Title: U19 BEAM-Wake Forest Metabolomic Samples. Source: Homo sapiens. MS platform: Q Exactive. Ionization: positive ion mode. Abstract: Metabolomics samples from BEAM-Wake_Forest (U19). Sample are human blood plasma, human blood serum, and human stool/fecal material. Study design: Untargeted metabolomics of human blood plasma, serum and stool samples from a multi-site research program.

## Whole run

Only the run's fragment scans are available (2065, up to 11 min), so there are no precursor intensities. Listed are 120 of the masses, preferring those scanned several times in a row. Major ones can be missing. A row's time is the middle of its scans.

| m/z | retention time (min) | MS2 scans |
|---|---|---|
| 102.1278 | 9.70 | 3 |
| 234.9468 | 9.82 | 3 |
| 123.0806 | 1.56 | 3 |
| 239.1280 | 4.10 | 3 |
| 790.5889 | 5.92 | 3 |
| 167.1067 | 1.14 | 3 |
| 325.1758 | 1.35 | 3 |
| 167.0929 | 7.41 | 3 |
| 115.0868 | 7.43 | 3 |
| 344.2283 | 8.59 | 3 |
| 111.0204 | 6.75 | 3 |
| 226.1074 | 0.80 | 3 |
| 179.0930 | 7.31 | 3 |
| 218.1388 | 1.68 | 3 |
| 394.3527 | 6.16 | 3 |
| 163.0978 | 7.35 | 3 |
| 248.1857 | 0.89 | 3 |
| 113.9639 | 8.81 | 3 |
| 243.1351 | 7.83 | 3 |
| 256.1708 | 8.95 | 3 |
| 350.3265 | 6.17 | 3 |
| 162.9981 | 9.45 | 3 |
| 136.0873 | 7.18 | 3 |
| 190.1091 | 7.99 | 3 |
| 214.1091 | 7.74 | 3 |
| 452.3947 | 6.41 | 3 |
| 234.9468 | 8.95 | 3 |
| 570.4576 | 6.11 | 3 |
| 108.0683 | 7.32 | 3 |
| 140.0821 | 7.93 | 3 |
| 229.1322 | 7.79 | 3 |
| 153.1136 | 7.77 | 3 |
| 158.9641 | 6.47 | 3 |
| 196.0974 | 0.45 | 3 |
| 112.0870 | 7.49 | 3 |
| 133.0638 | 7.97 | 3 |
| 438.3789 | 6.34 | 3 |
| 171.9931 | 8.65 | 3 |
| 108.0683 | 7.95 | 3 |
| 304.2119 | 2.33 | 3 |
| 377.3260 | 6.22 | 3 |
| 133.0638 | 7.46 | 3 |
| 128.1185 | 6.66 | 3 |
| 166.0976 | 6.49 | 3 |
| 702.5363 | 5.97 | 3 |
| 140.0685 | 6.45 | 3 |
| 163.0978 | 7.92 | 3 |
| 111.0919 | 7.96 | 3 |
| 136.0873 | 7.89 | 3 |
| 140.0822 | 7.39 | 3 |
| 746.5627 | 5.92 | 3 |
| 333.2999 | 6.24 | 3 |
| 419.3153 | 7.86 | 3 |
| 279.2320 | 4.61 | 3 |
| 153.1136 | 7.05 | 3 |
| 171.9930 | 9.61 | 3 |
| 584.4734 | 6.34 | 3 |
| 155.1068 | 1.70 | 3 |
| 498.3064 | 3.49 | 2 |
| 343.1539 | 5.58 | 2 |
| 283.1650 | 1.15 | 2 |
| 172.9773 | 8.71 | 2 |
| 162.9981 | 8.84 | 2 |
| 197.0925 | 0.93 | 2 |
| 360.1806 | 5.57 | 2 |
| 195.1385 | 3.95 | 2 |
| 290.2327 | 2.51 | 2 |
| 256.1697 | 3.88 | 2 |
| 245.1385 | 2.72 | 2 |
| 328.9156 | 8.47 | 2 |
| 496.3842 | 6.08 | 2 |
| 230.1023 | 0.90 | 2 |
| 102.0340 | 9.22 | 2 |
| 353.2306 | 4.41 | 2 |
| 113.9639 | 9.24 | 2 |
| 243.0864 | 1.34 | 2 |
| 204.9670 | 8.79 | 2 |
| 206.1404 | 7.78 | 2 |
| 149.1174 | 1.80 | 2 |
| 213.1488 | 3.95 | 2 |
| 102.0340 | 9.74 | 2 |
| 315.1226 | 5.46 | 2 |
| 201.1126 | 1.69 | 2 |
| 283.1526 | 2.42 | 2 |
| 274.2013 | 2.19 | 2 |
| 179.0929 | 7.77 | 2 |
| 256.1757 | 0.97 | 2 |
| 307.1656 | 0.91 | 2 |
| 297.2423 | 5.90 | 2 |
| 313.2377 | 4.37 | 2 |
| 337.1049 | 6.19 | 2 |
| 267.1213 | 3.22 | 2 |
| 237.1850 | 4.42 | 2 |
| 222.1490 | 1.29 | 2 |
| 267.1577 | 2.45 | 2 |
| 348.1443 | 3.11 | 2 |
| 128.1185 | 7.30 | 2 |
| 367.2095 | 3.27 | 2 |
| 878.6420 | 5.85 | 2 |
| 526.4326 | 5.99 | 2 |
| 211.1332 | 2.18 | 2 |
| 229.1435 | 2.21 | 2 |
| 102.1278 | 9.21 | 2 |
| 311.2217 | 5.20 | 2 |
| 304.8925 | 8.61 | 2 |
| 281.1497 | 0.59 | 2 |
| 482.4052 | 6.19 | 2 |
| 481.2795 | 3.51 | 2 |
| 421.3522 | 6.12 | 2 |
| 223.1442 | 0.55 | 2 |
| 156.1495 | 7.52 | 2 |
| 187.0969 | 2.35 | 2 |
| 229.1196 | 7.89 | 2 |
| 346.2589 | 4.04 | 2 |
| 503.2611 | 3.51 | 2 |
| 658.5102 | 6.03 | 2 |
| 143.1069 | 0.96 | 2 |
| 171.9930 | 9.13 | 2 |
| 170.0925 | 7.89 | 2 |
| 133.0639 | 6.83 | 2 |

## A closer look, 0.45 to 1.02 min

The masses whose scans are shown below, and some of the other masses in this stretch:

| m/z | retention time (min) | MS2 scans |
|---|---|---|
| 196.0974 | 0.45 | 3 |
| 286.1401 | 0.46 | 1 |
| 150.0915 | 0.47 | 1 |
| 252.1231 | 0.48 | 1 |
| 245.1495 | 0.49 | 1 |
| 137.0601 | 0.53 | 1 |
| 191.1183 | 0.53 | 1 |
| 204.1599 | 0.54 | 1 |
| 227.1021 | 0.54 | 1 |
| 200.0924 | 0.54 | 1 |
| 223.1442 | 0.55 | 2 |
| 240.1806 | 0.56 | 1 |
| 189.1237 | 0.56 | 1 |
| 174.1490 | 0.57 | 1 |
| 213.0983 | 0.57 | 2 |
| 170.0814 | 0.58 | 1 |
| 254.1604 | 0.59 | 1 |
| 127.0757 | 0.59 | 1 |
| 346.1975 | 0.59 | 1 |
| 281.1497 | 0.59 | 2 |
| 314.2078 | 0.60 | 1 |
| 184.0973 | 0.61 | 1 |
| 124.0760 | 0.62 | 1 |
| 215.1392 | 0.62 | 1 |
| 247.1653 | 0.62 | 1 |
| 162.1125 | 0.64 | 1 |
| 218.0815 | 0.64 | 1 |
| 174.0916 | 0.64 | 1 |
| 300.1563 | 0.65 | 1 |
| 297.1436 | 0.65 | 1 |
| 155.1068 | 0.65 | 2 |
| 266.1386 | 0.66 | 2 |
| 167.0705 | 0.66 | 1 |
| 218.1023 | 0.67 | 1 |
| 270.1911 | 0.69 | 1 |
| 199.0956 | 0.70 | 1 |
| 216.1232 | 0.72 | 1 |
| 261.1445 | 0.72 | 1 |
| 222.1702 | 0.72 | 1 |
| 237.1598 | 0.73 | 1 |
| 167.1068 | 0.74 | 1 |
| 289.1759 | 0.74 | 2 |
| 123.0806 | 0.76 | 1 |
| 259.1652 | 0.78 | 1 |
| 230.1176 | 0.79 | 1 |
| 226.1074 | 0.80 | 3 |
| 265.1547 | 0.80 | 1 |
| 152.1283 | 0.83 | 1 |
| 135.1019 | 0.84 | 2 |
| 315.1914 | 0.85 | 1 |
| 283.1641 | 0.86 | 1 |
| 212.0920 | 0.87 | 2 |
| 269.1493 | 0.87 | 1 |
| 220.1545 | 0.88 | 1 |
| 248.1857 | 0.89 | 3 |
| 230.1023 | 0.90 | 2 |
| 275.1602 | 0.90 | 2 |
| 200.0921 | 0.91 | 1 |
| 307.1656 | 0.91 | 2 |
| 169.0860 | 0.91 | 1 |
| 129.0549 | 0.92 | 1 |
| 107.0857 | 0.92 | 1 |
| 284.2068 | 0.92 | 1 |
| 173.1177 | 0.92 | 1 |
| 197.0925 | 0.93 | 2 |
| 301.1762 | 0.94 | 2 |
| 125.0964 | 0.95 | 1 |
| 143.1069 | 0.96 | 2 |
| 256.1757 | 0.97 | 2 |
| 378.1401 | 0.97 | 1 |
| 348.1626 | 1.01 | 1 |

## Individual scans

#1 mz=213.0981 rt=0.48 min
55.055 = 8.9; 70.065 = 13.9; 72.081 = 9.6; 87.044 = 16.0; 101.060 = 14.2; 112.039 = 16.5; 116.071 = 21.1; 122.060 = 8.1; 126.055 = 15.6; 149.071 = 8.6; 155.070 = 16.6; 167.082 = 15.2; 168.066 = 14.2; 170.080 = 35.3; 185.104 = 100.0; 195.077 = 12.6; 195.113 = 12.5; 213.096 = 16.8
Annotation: Mass differences fit CO to 185.104. Fragments: 185.104 C7H13N4O2+, 126.055 C6H8NO2+, 116.071 C5H10NO2+, 112.039 C5H6NO2+, 101.060 C5H9O2+, 87.044 C4H7O2+. Tentatively CN(C=O)c1c(N)n(C)c(=O)n(C)c1=O (C8H12N4O3, [M+H]+). Estimated probability 0.57. Class: Diazines.
Chance of each structure for C8H12N4O3 [M+H]+:
- CN(C=O)c1c(N)n(C)c(=O)n(C)c1=O 57%
- something else 43%

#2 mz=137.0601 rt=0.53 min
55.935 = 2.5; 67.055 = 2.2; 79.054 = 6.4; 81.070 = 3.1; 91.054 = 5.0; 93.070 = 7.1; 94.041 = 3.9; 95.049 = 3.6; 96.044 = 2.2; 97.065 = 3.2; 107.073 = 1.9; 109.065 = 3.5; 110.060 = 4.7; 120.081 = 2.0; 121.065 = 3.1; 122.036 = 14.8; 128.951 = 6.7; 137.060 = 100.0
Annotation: Mass differences fit CO to 109.065, C2H2O to 95.049, CO2 to 93.070, CH2O2 to 91.054. Small ions: 109.065 C7H9O+, 95.049 C6H7O+, 93.070 C7H9+, 91.054 C7H7+, 79.054 C6H7+. No formula scored well. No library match.

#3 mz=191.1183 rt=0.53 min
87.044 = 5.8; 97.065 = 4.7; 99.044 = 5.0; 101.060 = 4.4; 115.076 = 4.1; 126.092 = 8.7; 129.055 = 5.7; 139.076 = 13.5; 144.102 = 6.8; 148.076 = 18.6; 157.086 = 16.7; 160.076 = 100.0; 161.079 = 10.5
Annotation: Mass differences fit CH5N to 160.076. Assigned product ions: 160.076 C10H10NO+, 148.076 C9H10NO+. Tentatively N-Methylserotonin, CNCCc1c[nH]c2ccc(O)cc12 (C11H14N2O, [M+H]+). Estimated probability 0.58. Class: Indoles and derivatives.
Chance of each structure for C11H14N2O [M+H]+:
- N-Methylserotonin, CNCCc1c[nH]c2ccc(O)cc12 58%
- Norpsilocin, CNCCc1c[nH]c2cccc(O)c12 8%
- something else 34%

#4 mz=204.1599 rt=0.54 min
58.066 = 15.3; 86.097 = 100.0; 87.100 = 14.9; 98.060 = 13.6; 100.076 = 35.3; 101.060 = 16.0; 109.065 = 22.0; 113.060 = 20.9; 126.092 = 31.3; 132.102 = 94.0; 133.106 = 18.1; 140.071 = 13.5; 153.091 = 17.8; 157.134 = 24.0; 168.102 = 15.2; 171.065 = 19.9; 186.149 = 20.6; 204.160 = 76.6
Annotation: Mass differences fit H2O to 186.149. Peaks explained: 132.102 C6H14NO2+, 100.076 C5H10NO+, 86.097 C5H12N+. Ion formula probably C10H22NO3+. Estimated probability 0.86. Class: Carboxylic acids and derivatives.

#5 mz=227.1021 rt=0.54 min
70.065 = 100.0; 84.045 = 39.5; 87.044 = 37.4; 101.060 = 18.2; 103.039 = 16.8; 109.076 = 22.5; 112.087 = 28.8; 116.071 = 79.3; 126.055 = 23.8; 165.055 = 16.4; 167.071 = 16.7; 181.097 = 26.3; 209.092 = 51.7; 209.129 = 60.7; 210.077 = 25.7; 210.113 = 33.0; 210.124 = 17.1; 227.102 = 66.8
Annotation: Mass differences fit NH3 to 210.077, H2O to 209.092, CH2O2 to 181.097. Fragment formulas: 116.071 C5H10NO2+, 70.065 C4H8N+. Ion formula probably C10H15N2O4+. Estimated probability 0.87. Class: Carboxylic acids and derivatives.
Chance of each structure for C10H14N2O4 [M+H]+:
- Carbidopa, CC(Cc1ccc(O)c(O)c1)(NN)C(=O)O 10%
- something else 90%

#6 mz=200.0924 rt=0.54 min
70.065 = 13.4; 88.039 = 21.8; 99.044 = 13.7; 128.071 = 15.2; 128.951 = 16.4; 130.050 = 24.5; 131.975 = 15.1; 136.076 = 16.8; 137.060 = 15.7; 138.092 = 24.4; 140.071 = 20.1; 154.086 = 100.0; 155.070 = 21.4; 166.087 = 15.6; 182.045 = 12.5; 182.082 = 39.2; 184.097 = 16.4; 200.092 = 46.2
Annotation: Mass differences fit H2O to 182.082, CH3NO to 155.070, CH2O2 to 154.086, C2H4O2 to 140.071. Assigned product ions: 182.082 C9H12NO3+, 154.086 C8H12NO2+, 138.092 C8H12NO+, 130.050 C5H8NO3+. Ion formula probably C9H14NO4+. Estimated probability 0.89.

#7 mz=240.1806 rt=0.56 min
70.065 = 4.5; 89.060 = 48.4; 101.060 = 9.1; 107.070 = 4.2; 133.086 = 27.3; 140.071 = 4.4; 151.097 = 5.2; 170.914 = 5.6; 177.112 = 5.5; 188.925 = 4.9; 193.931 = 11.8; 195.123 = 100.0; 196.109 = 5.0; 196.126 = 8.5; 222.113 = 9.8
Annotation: Mass differences fit C2H7N to 195.123. Assigned ions: 195.123 C8H19O5+, 89.060 C4H9O2+. Tentatively 3,6,9,12-Tetraoxatetradecan-1-ol, CCOCCOCCOCCOCCO (C10H22O5, [M+NH4]+). Estimated probability 0.57. Class: Organooxygen compounds.
Chance of each structure for C10H22O5 [M+NH4]+:
- 3,6,9,12-Tetraoxatetradecan-1-ol, CCOCCOCCOCCOCCO 57%
- something else 43%

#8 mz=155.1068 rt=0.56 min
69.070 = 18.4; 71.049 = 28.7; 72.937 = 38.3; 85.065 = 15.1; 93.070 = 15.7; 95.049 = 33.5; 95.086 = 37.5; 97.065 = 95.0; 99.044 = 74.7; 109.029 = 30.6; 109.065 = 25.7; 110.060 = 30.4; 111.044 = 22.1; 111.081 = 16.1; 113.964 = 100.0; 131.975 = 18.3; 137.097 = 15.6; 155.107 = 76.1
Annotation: Mass differences fit H2O to 137.097, C2H6O to 109.065, C4H8 to 99.044, C2H4O2 to 95.086. Assigned product ions: 99.044 C5H7O2+, 97.065 C6H9O+, 95.086 C7H11+, 95.049 C6H7O+. C9H15O2+; most likely C9H14O2 as [M+H]+. No structure assigned. Estimated probability 0.96.
Chance of each structure for C9H14O2 [M+H]+:
- 4-methyloct-3-ene-2,7-dione, CC(=O)C=C(C)CCC(C)=O 6%
- 3-methyloct-3-ene-2,7-dione, CC(=O)CCC=C(C)C(C)=O 6%
- something else 88%

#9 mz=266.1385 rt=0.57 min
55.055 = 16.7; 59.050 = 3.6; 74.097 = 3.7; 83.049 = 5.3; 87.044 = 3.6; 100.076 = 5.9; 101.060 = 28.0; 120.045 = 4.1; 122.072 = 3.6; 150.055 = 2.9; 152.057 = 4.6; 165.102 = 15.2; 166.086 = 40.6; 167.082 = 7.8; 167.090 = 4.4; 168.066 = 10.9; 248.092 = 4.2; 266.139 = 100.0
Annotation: Assigned ions: 166.086 C9H12NO2+, 101.060 C5H9O2+, 55.055 C4H7+. Ion formula probably C14H20NO4+. Estimated probability 0.59.

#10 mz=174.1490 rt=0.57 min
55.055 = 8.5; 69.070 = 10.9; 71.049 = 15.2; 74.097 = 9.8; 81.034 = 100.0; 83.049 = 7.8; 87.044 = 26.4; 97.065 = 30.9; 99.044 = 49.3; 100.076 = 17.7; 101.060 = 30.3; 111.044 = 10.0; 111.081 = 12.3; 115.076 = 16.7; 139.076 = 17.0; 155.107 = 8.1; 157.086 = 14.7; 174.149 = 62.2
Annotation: Mass differences fit C3H9N to 115.076. Assigned product ions: 115.076 C6H11O2+, 101.060 C5H9O2+, 100.076 C5H10NO+, 97.065 C6H9O+, 87.044 C4H7O2+, 81.034 C5H5O+. C9H20NO2+; most likely C9H19NO2 as [M+H]+. No structure assigned. Estimated probability 0.80.

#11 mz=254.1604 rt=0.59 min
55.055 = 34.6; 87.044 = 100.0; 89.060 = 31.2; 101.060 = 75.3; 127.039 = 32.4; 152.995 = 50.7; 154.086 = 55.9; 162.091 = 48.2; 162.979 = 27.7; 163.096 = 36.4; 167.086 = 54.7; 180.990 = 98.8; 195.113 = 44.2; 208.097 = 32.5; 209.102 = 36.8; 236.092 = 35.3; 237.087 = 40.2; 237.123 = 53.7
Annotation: Mass differences fit C2H7N to 209.102, C3H9NO2 to 163.096. Ion formula probably C10H24NO6+. A better scan would help confirm this.

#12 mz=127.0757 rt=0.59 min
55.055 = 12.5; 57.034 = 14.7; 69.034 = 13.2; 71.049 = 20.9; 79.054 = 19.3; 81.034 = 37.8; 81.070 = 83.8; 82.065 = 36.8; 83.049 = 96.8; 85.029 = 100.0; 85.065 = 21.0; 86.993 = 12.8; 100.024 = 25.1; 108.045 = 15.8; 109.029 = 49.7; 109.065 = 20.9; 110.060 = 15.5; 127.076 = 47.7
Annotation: Mass differences fit C2H2O to 85.065, C3H6 to 85.029, CH2O2 to 81.070, C2H6O to 81.034. Fragments: 109.065 C7H9O+, 85.065 C5H9O+, 85.029 C4H5O2+, 83.049 C5H7O+, 81.070 C6H9+, 81.034 C5H5O+. C7H11O2+; most likely C7H10O2 as [M+H]+. No structure assigned. Estimated probability 0.79.

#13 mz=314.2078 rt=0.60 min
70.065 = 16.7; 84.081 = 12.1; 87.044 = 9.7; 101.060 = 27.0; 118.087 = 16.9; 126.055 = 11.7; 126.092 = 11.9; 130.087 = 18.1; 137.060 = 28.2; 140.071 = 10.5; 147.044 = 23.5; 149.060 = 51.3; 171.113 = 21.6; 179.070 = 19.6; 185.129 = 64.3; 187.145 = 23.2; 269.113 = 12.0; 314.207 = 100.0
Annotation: Ion formula probably C15H28N3O4+. Another ion of the same compound would help confirm this. Estimated probability 0.57.

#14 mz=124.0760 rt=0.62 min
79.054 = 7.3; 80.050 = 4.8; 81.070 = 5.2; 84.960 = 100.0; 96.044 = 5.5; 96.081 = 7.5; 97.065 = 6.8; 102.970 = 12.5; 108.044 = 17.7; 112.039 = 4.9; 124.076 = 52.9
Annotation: Ion formula C7H10NO+; adduct and structure open. Possibly formed in the source.

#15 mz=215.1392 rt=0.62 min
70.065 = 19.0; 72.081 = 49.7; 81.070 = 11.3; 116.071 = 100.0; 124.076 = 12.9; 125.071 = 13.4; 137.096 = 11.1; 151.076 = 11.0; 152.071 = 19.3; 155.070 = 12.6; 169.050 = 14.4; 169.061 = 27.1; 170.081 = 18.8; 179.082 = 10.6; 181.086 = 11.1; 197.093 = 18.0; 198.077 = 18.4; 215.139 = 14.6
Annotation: Mass differences fit C2H7N to 170.081, C3H9NO2 to 124.076. C10H19N2O3+; most likely C10H18N2O3 as [M+H]+. No structure assigned. Estimated probability 0.86. Class: Carboxylic acids and derivatives.
Chance of each structure for C10H18N2O3 [M+H]+:
- Valylproline, CC(C)C(N)C(=O)N1CCCC1C(=O)O 23%
- something else 77%

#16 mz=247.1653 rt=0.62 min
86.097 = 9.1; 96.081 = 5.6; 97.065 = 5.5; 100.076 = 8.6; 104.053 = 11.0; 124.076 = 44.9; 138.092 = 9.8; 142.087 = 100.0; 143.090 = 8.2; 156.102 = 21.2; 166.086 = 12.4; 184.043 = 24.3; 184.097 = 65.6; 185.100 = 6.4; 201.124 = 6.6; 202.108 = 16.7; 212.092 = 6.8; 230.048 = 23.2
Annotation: Mass differences fit C2H7N to 202.108, C3H9NO2 to 156.102. Fragment formulas: 184.097 C9H14NO3+, 156.102 C8H14NO2+, 142.087 C7H12NO2+, 124.076 C7H10NO+. Ion formula probably C11H23N2O4+. Estimated probability 0.78.

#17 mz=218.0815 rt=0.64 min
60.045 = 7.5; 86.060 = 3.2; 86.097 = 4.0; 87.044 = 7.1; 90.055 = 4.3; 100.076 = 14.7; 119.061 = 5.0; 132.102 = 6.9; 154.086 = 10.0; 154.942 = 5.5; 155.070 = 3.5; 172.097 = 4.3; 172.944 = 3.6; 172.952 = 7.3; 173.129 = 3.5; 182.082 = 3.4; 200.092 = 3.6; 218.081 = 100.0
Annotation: Ion formula probably C12H12NO3+. Another ion of the same compound would help confirm this.

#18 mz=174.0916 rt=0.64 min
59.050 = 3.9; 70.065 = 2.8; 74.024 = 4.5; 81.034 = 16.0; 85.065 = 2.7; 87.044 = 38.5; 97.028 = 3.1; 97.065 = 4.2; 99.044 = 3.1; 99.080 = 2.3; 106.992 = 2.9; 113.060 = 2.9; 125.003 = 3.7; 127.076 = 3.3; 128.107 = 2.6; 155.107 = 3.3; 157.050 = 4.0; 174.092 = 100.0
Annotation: Ion formula probably C11H12NO+. A better scan would help confirm this.

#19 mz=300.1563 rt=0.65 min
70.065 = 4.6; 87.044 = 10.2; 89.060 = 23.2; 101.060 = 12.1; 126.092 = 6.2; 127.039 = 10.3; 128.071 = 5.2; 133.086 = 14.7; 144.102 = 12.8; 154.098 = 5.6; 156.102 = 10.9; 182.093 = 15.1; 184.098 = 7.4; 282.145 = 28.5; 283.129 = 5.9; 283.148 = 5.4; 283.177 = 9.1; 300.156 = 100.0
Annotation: Mass differences fit NH3 to 283.129, H2O to 282.145, C6H10O4 to 154.098. Fragments: 282.145 C13H20N3O4+, 182.093 C8H12N3O2+, 133.086 C6H13O3+, 89.060 C4H9O2+. Ion formula probably C13H22N3O5+. Estimated probability 0.77.

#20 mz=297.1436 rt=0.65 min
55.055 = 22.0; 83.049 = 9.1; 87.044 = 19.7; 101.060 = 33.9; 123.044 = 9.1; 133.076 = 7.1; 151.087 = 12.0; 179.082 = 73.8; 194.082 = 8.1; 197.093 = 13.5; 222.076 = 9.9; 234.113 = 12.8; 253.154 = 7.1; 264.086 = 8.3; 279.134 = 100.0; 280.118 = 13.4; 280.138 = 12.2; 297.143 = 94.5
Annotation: Mass differences fit NH3 to 280.118, H2O to 279.134, C6H10O4 to 151.087. Ion formula probably C14H21N2O5+. Another ion of the same compound would help confirm this. Estimated probability 0.55.

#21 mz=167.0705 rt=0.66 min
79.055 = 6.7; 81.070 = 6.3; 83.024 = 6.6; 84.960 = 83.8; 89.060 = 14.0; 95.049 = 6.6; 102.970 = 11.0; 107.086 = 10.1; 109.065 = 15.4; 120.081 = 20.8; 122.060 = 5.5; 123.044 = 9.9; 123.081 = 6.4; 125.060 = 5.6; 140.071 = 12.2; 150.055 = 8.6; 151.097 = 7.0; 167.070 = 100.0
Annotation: Small ions: 123.044 C7H7O2+, 109.065 C7H9O+, 107.086 C8H11+, 89.060 C4H9O2+, 79.055 C6H7+. No formula scored well. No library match.

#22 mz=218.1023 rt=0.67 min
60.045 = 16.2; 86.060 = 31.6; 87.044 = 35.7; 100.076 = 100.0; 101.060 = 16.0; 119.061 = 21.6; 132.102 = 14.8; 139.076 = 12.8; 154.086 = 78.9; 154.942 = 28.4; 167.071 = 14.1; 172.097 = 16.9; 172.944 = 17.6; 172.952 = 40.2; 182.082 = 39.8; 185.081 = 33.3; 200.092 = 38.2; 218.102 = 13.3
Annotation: Mass differences fit H2O to 200.092, 2 H2O to 182.082, CH2O2 + H2O to 154.086, C5H8O4 to 86.060. Fragments: 182.082 C9H12NO3+, 154.086 C8H12NO2+, 100.076 C5H10NO+. C9H16NO5+; most likely C9H15NO5 as [M+H]+. No structure assigned. Estimated probability 0.78.

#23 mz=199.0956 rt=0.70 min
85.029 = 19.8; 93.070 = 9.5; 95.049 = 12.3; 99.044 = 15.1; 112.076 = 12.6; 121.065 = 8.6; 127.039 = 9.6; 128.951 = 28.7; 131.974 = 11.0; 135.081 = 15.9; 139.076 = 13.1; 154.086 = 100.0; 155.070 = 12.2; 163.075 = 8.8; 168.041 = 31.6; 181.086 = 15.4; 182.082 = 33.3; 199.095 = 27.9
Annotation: Mass differences fit H2O to 181.086, CH2O2 + H2O to 135.081. Peaks explained: 181.086 C10H13O3+, 135.081 C9H11O+, 85.029 C4H5O2+. Ion formula C10H15O4+; adduct and structure open. Much of the strong signal is not assigned to this ion.

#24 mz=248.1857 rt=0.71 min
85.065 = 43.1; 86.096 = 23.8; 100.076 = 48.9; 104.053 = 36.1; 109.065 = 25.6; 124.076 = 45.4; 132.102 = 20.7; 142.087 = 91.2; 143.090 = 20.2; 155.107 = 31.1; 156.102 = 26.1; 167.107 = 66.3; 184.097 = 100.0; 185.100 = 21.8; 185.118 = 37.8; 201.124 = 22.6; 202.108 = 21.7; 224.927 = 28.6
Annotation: Ion formula probably C12H26NO4+.

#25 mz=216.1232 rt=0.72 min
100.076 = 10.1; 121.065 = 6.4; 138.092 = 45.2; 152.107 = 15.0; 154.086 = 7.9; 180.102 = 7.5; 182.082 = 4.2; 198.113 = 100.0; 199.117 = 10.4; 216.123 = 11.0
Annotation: Level 3: related to the [M+H]+ ion of swainsonine, OC1CN2CCCC(O)C2C1O, with +C2H2O (+42.0106 Da). Likely C10H17NO4, observed as [M+H]+. Treat the relationship as a lead only.

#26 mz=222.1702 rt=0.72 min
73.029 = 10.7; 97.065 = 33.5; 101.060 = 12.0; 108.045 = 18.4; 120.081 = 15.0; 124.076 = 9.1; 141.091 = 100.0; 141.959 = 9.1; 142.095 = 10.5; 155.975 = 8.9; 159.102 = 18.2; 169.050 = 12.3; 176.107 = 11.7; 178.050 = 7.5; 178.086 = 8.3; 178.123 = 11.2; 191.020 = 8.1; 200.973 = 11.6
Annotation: Assigned product ions: 159.102 C8H15O3+, 141.091 C8H13O2+, 101.060 C5H9O2+, 97.065 C6H9O+, 73.029 C3H5O2+. C10H24NO4+; most likely C10H20O4 as [M+NH4]+. No structure assigned. Estimated probability 0.94.

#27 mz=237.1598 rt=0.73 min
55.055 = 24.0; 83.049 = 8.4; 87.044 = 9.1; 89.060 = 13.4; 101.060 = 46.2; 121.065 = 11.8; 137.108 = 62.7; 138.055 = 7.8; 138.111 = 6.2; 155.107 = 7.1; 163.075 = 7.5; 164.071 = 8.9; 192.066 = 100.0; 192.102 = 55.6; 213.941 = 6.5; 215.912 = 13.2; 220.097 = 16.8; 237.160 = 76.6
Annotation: Mass differences fit C2H7N to 192.102. Assigned ions: 192.102 C11H14NO2+, 137.108 C8H13N2+, 101.060 C5H9O2+. Ion formula probably C13H21N2O2+. Estimated probability 0.75.

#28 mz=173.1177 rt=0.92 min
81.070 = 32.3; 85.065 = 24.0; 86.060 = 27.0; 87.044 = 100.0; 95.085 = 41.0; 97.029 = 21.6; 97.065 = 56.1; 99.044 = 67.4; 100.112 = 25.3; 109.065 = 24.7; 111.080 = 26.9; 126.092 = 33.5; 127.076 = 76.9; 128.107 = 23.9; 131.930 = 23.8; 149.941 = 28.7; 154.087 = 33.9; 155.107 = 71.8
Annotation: Mass differences fit H2O to 155.107, C2H6O to 127.076. Small ions: 155.107 C9H15O2+, 127.076 C7H11O2+, 99.044 C5H7O2+, 97.065 C6H9O+, 87.044 C4H7O2+. No formula scored well. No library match.

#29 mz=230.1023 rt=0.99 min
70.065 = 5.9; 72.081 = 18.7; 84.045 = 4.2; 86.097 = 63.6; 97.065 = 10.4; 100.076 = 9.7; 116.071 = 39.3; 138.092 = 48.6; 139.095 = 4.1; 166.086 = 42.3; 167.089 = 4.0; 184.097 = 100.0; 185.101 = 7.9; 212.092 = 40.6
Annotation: Fragment formulas: 212.092 C10H14NO4+, 184.097 C9H14NO3+, 166.086 C9H12NO2+, 138.092 C8H12NO+, 116.071 C5H10NO2+, 86.097 C5H12N+. Ion formula C10H16NO5+; adduct and structure open. Estimated probability 1.00. Class: Carboxylic acids and derivatives.

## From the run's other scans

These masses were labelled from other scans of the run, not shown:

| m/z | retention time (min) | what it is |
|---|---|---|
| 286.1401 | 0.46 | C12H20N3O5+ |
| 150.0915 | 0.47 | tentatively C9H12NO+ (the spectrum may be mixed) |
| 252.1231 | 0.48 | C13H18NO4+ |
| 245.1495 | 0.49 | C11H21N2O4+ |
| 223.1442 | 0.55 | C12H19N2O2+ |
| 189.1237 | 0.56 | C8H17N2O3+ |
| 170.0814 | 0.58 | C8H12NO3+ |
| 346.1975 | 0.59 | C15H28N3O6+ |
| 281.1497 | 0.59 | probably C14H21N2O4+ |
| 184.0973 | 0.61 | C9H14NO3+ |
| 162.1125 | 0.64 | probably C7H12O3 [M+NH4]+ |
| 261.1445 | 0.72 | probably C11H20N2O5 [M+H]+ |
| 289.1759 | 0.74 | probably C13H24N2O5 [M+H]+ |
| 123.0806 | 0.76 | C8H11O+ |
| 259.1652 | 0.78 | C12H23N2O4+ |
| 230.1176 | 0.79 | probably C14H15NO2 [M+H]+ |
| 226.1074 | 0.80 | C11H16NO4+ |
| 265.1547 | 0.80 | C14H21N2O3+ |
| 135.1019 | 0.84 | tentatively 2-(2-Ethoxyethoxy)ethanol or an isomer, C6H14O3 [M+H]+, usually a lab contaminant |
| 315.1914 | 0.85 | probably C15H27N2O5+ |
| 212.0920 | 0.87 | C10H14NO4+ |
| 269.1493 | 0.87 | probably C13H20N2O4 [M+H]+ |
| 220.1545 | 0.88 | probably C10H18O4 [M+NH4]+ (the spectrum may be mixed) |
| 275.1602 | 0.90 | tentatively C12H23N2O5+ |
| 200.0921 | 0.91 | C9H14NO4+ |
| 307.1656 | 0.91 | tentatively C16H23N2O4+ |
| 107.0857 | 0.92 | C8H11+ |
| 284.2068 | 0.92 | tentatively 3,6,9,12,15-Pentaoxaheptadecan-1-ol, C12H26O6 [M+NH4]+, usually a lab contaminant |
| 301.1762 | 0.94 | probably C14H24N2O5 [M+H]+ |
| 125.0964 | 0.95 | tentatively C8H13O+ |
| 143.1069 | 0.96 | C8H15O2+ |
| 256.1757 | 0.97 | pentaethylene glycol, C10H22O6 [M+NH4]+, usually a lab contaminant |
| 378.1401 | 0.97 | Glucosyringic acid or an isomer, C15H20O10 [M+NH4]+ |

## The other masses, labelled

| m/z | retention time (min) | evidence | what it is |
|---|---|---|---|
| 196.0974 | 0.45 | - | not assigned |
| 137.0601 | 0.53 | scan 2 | not assigned |
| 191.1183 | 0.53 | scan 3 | tentatively N-Methylserotonin, C11H14N2O [M+H]+ |
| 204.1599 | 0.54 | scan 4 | tentatively C10H22NO3+ |
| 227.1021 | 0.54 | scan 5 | tentatively C10H15N2O4+ |
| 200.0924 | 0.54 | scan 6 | tentatively C9H14NO4+ |
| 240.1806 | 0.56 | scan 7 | tentatively 3,6,9,12-Tetraoxatetradecan-1-ol, C10H22O5 [M+NH4]+, usually a lab contaminant |
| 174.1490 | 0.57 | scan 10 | probably C9H19NO2 [M+H]+ |
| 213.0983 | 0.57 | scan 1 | tentatively CN(C=O)c1c(N)n(C)c(=O)n(C)c1=O, C8H12N4O3 [M+H]+ |
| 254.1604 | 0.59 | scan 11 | tentatively C10H24NO6+ |
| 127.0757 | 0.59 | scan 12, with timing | probably [M+H-H2O]+ of the molecule that gives 162.1125 (C7H12O3) |
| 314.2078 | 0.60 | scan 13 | tentatively C15H28N3O4+ |
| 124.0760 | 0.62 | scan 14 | probably C7H10NO+ |
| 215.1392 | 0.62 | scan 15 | probably C10H18N2O3 [M+H]+ |
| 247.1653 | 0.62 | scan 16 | tentatively C11H23N2O4+ |
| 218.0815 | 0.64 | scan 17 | tentatively C12H12NO3+ |
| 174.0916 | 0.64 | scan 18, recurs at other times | tentatively C11H12NO+ (perhaps background, or a peak's tail) |
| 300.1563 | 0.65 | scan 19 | tentatively C13H22N3O5+ |
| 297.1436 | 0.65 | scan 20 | tentatively C14H21N2O5+ |
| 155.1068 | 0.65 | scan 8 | probably C9H14O2 [M+H]+ |
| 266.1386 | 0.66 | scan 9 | tentatively C14H20NO4+ |
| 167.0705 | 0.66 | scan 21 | not assigned |
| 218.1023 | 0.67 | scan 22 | probably C9H15NO5 [M+H]+ |
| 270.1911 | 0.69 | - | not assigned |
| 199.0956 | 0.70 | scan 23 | probably C10H15O4+ (the spectrum may be mixed) |
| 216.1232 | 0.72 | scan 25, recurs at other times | probably C10H17NO4 [M+H]+ (perhaps background, or a peak's tail) |
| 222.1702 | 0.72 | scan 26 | probably C10H20O4 [M+NH4]+ |
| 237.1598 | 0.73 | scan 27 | tentatively C13H21N2O2+ |
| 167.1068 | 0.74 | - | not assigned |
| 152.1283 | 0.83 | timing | probably [M+NH4]+ of the molecule that gives 135.1019 (tentatively 2-(2-Ethoxyethoxy)ethanol or an isomer), usually a lab contaminant |
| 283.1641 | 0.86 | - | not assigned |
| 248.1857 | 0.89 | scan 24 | tentatively C12H26NO4+ |
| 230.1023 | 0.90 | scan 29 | C10H16NO5+ |
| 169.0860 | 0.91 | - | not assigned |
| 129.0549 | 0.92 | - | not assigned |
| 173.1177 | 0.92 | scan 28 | not assigned |
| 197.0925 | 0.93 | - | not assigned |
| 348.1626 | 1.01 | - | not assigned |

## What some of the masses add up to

- At 0.64 min, 2 masses probably come from one molecule, C7H12O3: 162.1125 [M+NH4]+ and 127.0757 [M+H-H2O]+.
- At 0.84 min, 2 masses probably come from one molecule, tentatively 2-(2-Ethoxyethoxy)ethanol or an isomer (C6H14O3), usually a lab contaminant: 135.1019 [M+H]+ and 152.1283 [M+NH4]+.